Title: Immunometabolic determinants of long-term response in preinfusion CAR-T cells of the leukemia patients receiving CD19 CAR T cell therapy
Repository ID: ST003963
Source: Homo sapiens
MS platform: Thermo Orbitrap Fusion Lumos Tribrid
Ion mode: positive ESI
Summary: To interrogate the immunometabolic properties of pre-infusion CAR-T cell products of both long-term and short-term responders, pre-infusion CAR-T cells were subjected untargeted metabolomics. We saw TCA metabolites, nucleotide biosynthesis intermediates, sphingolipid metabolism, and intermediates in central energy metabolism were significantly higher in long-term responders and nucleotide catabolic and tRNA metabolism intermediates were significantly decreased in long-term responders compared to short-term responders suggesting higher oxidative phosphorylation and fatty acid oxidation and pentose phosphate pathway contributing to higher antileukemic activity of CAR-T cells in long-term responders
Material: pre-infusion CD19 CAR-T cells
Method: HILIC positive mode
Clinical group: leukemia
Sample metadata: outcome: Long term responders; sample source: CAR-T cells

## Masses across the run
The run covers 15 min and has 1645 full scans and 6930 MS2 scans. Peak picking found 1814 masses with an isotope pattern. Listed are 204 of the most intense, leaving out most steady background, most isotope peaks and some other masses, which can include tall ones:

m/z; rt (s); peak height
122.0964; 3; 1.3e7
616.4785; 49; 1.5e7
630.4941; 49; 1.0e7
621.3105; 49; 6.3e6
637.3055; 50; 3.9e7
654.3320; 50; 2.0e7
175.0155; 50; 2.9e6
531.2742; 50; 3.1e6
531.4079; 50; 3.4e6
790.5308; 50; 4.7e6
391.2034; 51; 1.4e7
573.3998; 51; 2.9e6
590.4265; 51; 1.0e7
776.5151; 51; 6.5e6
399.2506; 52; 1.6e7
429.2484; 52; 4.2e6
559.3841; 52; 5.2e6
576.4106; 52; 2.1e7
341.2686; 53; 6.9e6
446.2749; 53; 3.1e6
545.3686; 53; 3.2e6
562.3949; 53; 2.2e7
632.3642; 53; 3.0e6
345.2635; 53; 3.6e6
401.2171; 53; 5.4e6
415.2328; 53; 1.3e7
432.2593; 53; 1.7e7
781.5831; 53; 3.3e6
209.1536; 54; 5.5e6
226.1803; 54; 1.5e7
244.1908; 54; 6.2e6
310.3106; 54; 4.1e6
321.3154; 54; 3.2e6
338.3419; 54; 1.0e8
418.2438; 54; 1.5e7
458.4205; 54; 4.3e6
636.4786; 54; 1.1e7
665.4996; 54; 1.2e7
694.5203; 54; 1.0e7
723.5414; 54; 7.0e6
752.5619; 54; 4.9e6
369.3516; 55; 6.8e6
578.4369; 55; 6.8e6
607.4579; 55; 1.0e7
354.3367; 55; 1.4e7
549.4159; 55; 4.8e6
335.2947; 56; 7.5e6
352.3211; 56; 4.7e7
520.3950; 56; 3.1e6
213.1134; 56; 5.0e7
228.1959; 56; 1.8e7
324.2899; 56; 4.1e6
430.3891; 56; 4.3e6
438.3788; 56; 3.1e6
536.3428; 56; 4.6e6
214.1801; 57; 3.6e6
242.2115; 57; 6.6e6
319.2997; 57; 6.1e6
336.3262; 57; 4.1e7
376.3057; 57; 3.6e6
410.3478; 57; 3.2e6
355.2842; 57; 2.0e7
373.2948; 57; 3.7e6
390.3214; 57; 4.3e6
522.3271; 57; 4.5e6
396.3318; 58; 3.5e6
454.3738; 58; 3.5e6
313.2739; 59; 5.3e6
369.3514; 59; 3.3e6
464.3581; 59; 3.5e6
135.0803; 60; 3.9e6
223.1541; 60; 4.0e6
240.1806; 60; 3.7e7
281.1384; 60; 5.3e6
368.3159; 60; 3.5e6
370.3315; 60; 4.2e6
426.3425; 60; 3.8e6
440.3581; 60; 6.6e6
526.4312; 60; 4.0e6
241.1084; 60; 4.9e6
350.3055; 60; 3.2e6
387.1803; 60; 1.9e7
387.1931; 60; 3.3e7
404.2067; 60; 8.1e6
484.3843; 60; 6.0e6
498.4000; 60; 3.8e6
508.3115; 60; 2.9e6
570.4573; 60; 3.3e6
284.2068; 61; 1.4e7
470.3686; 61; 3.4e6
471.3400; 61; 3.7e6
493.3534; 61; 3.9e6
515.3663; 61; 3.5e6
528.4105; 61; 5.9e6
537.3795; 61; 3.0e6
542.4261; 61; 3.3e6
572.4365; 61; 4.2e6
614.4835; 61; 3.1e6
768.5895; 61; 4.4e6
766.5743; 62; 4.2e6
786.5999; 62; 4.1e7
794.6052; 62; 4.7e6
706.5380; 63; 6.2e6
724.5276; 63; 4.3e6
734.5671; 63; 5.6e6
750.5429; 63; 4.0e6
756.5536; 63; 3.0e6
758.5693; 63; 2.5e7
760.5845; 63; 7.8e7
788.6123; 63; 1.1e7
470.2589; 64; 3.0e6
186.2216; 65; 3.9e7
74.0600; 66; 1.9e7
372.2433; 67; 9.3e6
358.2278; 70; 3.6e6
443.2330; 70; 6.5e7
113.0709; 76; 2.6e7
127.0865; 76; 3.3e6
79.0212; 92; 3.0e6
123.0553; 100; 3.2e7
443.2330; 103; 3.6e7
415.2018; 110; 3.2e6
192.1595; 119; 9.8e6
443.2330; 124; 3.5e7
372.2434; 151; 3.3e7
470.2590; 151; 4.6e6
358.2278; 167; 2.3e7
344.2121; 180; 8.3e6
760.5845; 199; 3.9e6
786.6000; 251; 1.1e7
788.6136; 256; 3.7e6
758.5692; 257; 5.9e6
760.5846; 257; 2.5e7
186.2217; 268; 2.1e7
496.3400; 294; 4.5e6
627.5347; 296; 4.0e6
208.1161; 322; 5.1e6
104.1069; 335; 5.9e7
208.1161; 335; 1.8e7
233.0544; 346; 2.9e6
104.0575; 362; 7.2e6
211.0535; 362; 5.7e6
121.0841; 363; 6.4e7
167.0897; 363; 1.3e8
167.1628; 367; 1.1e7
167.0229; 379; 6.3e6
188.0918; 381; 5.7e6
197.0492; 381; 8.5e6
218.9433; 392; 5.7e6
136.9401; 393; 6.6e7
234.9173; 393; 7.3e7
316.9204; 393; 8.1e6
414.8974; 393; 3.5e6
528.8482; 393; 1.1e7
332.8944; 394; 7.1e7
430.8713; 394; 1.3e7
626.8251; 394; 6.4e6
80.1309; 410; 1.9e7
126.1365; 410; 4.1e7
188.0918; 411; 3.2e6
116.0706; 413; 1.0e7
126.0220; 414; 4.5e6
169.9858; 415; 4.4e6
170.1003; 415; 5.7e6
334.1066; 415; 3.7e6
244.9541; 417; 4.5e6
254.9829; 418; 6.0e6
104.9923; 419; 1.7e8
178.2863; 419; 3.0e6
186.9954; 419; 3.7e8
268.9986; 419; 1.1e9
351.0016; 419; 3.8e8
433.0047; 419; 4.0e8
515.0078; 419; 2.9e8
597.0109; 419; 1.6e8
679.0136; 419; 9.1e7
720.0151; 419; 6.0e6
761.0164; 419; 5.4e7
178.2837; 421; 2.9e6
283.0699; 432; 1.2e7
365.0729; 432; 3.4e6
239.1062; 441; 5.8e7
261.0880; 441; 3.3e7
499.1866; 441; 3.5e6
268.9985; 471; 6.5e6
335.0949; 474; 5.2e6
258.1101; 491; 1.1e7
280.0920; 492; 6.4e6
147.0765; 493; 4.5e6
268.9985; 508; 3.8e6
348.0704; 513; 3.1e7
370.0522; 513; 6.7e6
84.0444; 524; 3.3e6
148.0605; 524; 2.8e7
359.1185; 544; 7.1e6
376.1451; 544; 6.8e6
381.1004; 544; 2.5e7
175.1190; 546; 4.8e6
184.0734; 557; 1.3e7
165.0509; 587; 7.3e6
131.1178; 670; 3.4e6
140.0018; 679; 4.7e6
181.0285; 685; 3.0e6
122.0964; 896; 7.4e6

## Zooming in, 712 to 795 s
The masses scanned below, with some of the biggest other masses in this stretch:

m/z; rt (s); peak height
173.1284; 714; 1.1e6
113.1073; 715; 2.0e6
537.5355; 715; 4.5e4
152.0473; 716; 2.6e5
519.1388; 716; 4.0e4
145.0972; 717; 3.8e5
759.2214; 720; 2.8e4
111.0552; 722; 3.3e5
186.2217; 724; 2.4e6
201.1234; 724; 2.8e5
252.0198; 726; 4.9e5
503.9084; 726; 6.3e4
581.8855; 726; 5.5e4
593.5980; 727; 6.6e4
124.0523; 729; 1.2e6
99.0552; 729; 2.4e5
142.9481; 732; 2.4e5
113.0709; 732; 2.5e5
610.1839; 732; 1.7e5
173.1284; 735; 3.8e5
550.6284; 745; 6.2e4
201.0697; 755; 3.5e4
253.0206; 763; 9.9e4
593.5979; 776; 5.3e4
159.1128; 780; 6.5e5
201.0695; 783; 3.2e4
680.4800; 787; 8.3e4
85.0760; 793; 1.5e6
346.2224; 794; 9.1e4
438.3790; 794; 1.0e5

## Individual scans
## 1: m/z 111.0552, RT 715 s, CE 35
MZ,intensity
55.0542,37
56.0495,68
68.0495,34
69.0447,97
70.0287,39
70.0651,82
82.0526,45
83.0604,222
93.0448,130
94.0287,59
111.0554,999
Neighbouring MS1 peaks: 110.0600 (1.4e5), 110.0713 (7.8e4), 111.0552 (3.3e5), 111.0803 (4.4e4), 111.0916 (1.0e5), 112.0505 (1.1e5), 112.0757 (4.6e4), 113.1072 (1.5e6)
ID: Ion C5H7N2O+, likely [M+H]+ of C5H6N2O; structure open.
Peaks: 111.0554 = C5H7N2O+ precursor | 94.0287 = C5H4NO+ (loss of NH3) | 93.0448 = C5H5N2+ (loss of H2O) | 83.0604 = C4H7N2+ (loss of CO) | 70.0287 = C3H4NO+ (loss of C2H3N) | 69.0447 = C3H5N2+ (loss of C2H2O) | 68.0495 = C4H6N+ (loss of HNCO) | 56.0495 = C3H6N+ (loss of C2HNO) | 55.0542 = C4H7+ (loss of CN2O)
Ranked candidates for C5H6N2O [M+H]+: 1-(1H-imidazol-5-yl)ethanone, CC(=O)c1cnc[nH]1, p=0.06 | 4-methylpyrimidin-2-ol, Cc1ccnc(=O)[nH]1, p=0.04 | 4-amino-1H-pyridin-2-one, Nc1cc[nH]c(=O)c1, p=0.03 | 1,2-diazabicyclo[3.2.0]hept-3-en-6-one, O=C1CN2NC=CC12, p=0.03 | none of these, p=0.84

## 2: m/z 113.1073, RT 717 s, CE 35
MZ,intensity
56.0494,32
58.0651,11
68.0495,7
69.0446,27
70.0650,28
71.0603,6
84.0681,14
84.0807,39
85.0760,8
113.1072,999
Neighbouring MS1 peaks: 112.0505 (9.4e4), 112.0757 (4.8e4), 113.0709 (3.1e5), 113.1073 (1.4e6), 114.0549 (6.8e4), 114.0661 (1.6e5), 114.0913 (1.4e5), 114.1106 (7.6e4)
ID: Tentative: 1,4-Diazabicyclo[2.2.2]octane (C6H12N2, [M+H]+), C1CN2CCN1CC2, or a close isomer. (Diazinanes).
Peaks: 113.1072 = C6H13N2+ precursor | 84.0807 = C5H10N+ (loss of CH3N) | 70.0650 = C4H8N+ (loss of C2H5N) | 58.0651 = C3H8N+ (loss of C3H5N) | 56.0494 = C3H6N+ (loss of C3H7N)

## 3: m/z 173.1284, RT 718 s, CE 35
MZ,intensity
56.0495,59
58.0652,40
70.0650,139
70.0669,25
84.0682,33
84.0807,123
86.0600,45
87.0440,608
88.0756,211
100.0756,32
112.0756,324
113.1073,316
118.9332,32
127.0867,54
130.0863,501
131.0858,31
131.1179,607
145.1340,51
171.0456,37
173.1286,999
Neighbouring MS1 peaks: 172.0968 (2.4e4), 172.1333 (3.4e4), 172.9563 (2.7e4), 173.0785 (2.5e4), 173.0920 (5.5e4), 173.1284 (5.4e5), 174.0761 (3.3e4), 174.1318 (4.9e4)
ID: Ion formula C8H17N2O2+; adduct and structure open.
Peaks: 173.1286 = C8H17N2O2+ precursor | 145.1340 = C7H17N2O+ (loss of CO) | 131.1179 = C6H15N2O+ (loss of C2H2O) | 130.0863 = C6H12NO2+ (loss of C2H5N) | 127.0867 = C6H11N2O+ (loss of C2H6O) | 113.1073 = C6H13N2+ (loss of C2H4O2) | 112.0756 = C6H10NO+ (loss of C2H7NO) | 100.0756 = C5H10NO+ (loss of C3H7NO) | 88.0756 = C4H10NO+ (loss of C4H7NO) | 87.0440 = C4H7O2+ (loss of C4H10N2) | 86.0600 = C4H8NO+ (loss of C4H9NO) | 84.0807 = C5H10N+ (loss of C3H7NO2) | 70.0650 = C4H8N+ | 58.0652 = C3H8N+ | 56.0495 = C3H6N+

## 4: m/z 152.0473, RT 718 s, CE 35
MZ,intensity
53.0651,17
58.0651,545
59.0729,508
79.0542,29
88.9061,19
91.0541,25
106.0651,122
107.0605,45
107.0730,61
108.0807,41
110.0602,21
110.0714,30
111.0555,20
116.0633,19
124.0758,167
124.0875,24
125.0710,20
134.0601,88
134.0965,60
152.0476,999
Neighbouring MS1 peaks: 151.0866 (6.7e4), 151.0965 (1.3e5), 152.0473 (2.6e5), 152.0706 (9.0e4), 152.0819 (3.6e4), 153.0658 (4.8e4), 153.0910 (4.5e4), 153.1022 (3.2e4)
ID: Ion formula C6H11KNO+; adduct and structure open. This ion alone may not settle the call.
Peaks: 152.0476 = C6H11KNO+ precursor | 79.0542 = C6H7+ | 58.0651 = C3H8N+ (loss of C3H3KO)

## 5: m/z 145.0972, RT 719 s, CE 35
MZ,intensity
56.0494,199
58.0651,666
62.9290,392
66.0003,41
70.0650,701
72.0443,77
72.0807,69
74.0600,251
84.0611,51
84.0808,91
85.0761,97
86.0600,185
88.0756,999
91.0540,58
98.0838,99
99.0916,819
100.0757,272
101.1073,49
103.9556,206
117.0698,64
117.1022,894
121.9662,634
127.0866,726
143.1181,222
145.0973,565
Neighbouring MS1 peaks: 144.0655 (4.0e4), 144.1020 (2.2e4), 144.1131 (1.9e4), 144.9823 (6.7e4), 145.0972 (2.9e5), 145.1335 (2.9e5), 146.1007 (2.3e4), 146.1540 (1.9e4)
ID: Ion C6H13N2O2+, likely [M+H]+ of C6H12N2O2; structure open. Likely class: Carboxylic acids and derivatives.
Peaks: 145.0973 = C6H13N2O2+ precursor | 127.0866 = C6H11N2O+ (loss of H2O) | 117.1022 = C5H13N2O+ (loss of CO) | 101.1073 = C5H13N2+ (loss of CO2) | 100.0757 = C5H10NO+ (loss of CH3NO) | 99.0916 = C5H11N2+ (loss of CH2O2) | 88.0756 = C4H10NO+ (loss of C2H3NO) | 86.0600 = C4H8NO+ (loss of C2H5NO) | 85.0761 = C4H9N2+ (loss of C2H4O2) | 84.0808 = C5H10N+ (loss of CH3NO2) | 74.0600 = C3H8NO+ (loss of C3H5NO) | 72.0807 = C4H10N+ (loss of C2H3NO2) | 72.0443 = C3H6NO+ (loss of C3H7NO) | 70.0650 = C4H8N+ (loss of C2H5NO2) | 58.0651 = C3H8N+ (loss of C3H5NO2) | 56.0494 = C3H6N+ (loss of C3H7NO2)
Ranked candidates for C6H12N2O2 [M+H]+: 1-(2-hydroxyethyl)piperazin-2-one, O=C1CNCCN1CCO, p=0.34 | 4-(2-hydroxyethyl)piperazin-2-one, O=C1CN(CCO)CCN1, p=0.10 | none of these, p=0.56

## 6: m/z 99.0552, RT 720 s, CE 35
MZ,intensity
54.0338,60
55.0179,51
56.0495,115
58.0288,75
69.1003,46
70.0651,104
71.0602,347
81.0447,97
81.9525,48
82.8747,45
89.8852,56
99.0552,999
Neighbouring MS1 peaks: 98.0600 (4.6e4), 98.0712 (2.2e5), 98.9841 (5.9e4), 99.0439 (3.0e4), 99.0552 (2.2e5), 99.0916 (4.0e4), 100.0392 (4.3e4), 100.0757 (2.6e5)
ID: Ion C4H7N2O+, likely [M+H]+ of C4H6N2O; structure open.
Peaks: 99.0552 = C4H7N2O+ precursor | 81.0447 = C4H5N2+ (loss of H2O) | 71.0602 = C3H7N2+ (loss of CO) | 58.0288 = C2H4NO+ (loss of C2H3N) | 56.0495 = C3H6N+ (loss of HNCO) | 55.0179 = C3H3O+ (loss of CH4N2) | 54.0338 = C3H4N+ (loss of CH3NO)

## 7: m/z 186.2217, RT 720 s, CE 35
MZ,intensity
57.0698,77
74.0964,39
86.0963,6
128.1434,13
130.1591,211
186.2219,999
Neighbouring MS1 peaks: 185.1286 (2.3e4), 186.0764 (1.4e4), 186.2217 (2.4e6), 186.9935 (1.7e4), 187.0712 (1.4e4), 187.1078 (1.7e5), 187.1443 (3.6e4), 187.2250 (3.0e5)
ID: [M+H]+, C12H27N, CCCCN(CCCC)CCCC, Tributylamine [level 2].
Peaks: 186.2219 = C12H28N+ precursor | 130.1591 = C8H20N+ (loss of C4H8) | 128.1434 = C8H18N+ (loss of C4H10) | 86.0963 = C5H12N+ | 74.0964 = C4H12N+ | 57.0698 = C4H9+

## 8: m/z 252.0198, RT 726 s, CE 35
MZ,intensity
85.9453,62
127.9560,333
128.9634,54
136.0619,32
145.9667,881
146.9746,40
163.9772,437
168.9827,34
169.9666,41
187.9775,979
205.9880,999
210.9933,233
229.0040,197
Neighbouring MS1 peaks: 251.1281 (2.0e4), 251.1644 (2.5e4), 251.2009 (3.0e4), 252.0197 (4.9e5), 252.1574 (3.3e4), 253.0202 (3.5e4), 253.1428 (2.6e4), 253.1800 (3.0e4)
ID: Likely inorganic or metal-containing ion.

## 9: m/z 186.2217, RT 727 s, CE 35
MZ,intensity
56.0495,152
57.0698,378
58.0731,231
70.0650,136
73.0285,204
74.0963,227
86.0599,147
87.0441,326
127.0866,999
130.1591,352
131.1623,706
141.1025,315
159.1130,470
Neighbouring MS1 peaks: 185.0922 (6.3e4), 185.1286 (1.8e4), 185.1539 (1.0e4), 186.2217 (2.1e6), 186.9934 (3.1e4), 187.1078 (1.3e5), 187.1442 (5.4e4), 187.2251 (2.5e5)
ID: Ion formula C12H28N+; adduct and structure open. Some main peaks are unassigned, so the spectrum may be mixed.

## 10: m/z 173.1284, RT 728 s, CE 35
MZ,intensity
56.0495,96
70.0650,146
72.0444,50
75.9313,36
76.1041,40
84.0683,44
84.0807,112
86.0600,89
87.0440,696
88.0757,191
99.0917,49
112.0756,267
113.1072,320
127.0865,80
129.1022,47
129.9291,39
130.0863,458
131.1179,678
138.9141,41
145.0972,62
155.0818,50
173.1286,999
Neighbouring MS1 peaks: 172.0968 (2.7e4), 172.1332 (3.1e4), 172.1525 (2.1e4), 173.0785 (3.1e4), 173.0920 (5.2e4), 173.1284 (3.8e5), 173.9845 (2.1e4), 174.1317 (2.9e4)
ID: [M+H]+ of C8H16N2O2; a weak lead is 1-[4-(2-hydroxyethyl)piperazin-1-yl]ethanone, CC(=O)N1CCN(CCO)CC1 or something close to it.
Peaks: 173.1286 = C8H17N2O2+ precursor | 145.0972 = C6H13N2O2+ (loss of C2H4) | 131.1179 = C6H15N2O+ (loss of C2H2O) | 130.0863 = C6H12NO2+ (loss of C2H5N) | 129.1022 = C6H13N2O+ (loss of C2H4O) | 127.0865 = C6H11N2O+ (loss of C2H6O) | 113.1072 = C6H13N2+ (loss of C2H4O2) | 112.0756 = C6H10NO+ (loss of C2H7NO) | 99.0917 = C5H11N2+ (loss of C3H6O2) | 88.0757 = C4H10NO+ (loss of C4H7NO) | 87.0440 = C4H7O2+ (loss of C4H10N2) | 86.0600 = C4H8NO+ (loss of C4H9NO) | 84.0807 = C5H10N+ (loss of C3H7NO2) | 72.0444 = C3H6NO+ | 70.0650 = C4H8N+ | 56.0495 = C3H6N+
Ranked candidates for C8H16N2O2 [M+H]+: 1-[4-(2-hydroxyethyl)piperazin-1-yl]ethanone, CC(=O)N1CCN(CCO)CC1, p=0.40 | 2-piperazin-1-ylethyl acetate, CC(=O)OCCN1CCNCC1, p=0.11 | none of these, p=0.49

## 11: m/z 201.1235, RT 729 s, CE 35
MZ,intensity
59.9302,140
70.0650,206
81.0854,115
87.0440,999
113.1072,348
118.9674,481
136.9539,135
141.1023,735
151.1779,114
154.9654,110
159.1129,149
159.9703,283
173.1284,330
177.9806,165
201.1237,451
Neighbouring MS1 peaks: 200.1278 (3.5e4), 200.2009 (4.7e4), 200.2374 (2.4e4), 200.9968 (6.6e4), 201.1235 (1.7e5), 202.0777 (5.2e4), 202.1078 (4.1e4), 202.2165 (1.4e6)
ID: [M+H]+ of C9H16N2O3; best candidate, uncertain: 2-(4-formylpiperazin-1-yl)ethyl acetate, CC(=O)OCCN1CCN(C=O)CC1.
Peaks: 201.1237 = C9H17N2O3+ precursor | 173.1284 = C8H17N2O2+ (loss of CO) | 159.1129 = C7H15N2O2+ (loss of C2H2O) | 141.1023 = C7H13N2O+ (loss of C2H4O2) | 113.1072 = C6H13N2+ (loss of C3H4O3) | 87.0440 = C4H7O2+ | 70.0650 = C4H8N+
Ranked candidates for C9H16N2O3 [M+H]+: 2-(4-formylpiperazin-1-yl)ethyl acetate, CC(=O)OCCN1CCN(C=O)CC1, p=0.58 | none of these, p=0.42

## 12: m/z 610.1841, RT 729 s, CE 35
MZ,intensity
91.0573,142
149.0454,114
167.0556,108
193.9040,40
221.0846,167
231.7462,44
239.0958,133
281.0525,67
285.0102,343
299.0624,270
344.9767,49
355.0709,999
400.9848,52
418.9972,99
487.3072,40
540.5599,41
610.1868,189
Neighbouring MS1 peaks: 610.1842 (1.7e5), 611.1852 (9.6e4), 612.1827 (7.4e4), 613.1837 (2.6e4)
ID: Likely siloxane background ion.

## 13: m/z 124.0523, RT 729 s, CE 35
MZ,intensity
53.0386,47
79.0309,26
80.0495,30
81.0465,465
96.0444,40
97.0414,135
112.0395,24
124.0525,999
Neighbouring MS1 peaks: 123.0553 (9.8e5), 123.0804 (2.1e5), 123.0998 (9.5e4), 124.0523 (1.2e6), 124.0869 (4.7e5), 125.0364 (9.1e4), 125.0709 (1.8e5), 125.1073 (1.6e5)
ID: Precursor loses HCN to 97.0414, HNCO to 81.0465. Low-mass fragments fit 96.0444 C5H6NO+, 80.0495 C5H6N+, 53.0386 C4H5+. Candidate ion formulas, none certain: C3H11NO2P+, score 0.09.

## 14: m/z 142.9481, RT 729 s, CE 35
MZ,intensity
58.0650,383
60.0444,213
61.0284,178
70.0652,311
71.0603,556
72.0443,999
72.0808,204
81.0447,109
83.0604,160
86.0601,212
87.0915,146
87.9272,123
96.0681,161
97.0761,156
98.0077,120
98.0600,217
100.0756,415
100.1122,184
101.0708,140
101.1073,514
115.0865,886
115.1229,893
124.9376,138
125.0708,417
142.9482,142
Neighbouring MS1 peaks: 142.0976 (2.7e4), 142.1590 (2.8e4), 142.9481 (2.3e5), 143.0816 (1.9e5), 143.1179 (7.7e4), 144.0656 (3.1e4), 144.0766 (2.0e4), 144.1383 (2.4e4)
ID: No confident match or formula. The spectrum may be mixed.

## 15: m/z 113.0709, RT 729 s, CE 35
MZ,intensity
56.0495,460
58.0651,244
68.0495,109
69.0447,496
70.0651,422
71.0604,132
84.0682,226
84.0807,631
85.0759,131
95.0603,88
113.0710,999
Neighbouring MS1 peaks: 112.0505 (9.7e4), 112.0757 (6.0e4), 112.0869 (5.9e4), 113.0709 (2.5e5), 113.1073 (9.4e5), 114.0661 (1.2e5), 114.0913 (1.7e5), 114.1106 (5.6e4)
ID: Ion formula C5H9N2O+; adduct and structure open. The spectrum may be mixed.
Peaks: 113.0710 = C5H9N2O+ precursor | 95.0603 = C5H7N2+ (loss of H2O) | 85.0759 = C4H9N2+ (loss of CO) | 71.0604 = C3H7N2+ (loss of C2H2O) | 70.0651 = C4H8N+ (loss of HNCO) | 69.0447 = C3H5N2+ (loss of C2H4O) | 68.0495 = C4H6N+ (loss of CH3NO) | 58.0651 = C3H8N+ (loss of C2HNO) | 56.0495 = C3H6N+ (loss of C2H3NO)

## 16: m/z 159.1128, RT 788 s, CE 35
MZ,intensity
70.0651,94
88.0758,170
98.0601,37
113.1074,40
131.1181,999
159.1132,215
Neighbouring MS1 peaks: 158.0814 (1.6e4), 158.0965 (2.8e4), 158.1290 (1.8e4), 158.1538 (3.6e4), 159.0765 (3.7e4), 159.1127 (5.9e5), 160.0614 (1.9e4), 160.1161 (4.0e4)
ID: Ion formula C7H15N2O2+; adduct and structure open. Likely class: Diazinanes.
Peaks: 159.1132 = C7H15N2O2+ precursor | 131.1181 = C6H15N2O+ (loss of CO) | 113.1074 = C6H13N2+ (loss of CH2O2) | 88.0758 = C4H10NO+ (loss of C3H5NO) | 70.0651 = C4H8N+ (loss of C3H7NO2)

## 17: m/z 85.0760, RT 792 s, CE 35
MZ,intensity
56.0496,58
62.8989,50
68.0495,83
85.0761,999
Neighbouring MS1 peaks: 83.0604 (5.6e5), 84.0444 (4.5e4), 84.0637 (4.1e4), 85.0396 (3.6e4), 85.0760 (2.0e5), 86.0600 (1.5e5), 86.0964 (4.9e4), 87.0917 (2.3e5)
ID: Ion formula C4H9N2+; adduct and structure open. Possibly formed in the source.
Peaks: 85.0761 = C4H9N2+ precursor | 68.0495 = C4H6N+ (loss of NH3) | 56.0496 = C3H6N+ (loss of CH3N)

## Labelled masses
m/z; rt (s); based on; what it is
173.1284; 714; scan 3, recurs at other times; C8H17N2O2+ (perhaps background, or a peak's tail)
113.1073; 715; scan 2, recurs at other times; tentatively 1,4-Diazabicyclo[2.2.2]octane or an isomer, C6H12N2 [M+H]+, usually a lab contaminant (perhaps background, or a peak's tail)
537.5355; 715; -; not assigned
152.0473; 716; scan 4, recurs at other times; probably C6H11KNO+ (perhaps background, or a peak's tail)
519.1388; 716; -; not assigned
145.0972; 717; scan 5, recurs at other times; probably C6H12N2O2 [M+H]+ (perhaps background, or a peak's tail)
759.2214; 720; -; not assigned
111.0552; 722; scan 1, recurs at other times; probably C5H6N2O [M+H]+ (perhaps background, or a peak's tail)
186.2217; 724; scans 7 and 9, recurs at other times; putatively Tributylamine, C12H27N [M+H]+, usually a lab contaminant (perhaps background, or a peak's tail)
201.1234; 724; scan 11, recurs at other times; tentatively 2-(4-formylpiperazin-1-yl)ethyl acetate, C9H16N2O3 [M+H]+ (perhaps background, or a peak's tail)
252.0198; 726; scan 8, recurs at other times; probably an inorganic or metal-containing ion (perhaps background, or a peak's tail)
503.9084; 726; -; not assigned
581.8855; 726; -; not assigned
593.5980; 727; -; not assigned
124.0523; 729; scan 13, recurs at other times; not assigned (perhaps background, or a peak's tail)
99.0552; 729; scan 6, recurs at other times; probably C4H6N2O [M+H]+ (perhaps background, or a peak's tail)
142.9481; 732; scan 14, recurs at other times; not assigned (perhaps background, or a peak's tail)
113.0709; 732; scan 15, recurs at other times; C5H9N2O+ (the spectrum may be mixed) (perhaps background, or a peak's tail)
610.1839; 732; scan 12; probably a siloxane background ion
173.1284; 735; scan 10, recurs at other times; tentatively 1-[4-(2-hydroxyethyl)piperazin-1-yl]ethanone or an isomer, C8H16N2O2 [M+H]+ (perhaps background, or a peak's tail)
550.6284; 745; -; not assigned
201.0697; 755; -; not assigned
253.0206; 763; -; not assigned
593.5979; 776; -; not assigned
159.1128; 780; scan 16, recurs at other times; C7H15N2O2+ (perhaps background, or a peak's tail)
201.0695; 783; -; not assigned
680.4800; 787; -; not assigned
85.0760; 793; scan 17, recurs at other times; C4H9N2+ (perhaps background, or a peak's tail)
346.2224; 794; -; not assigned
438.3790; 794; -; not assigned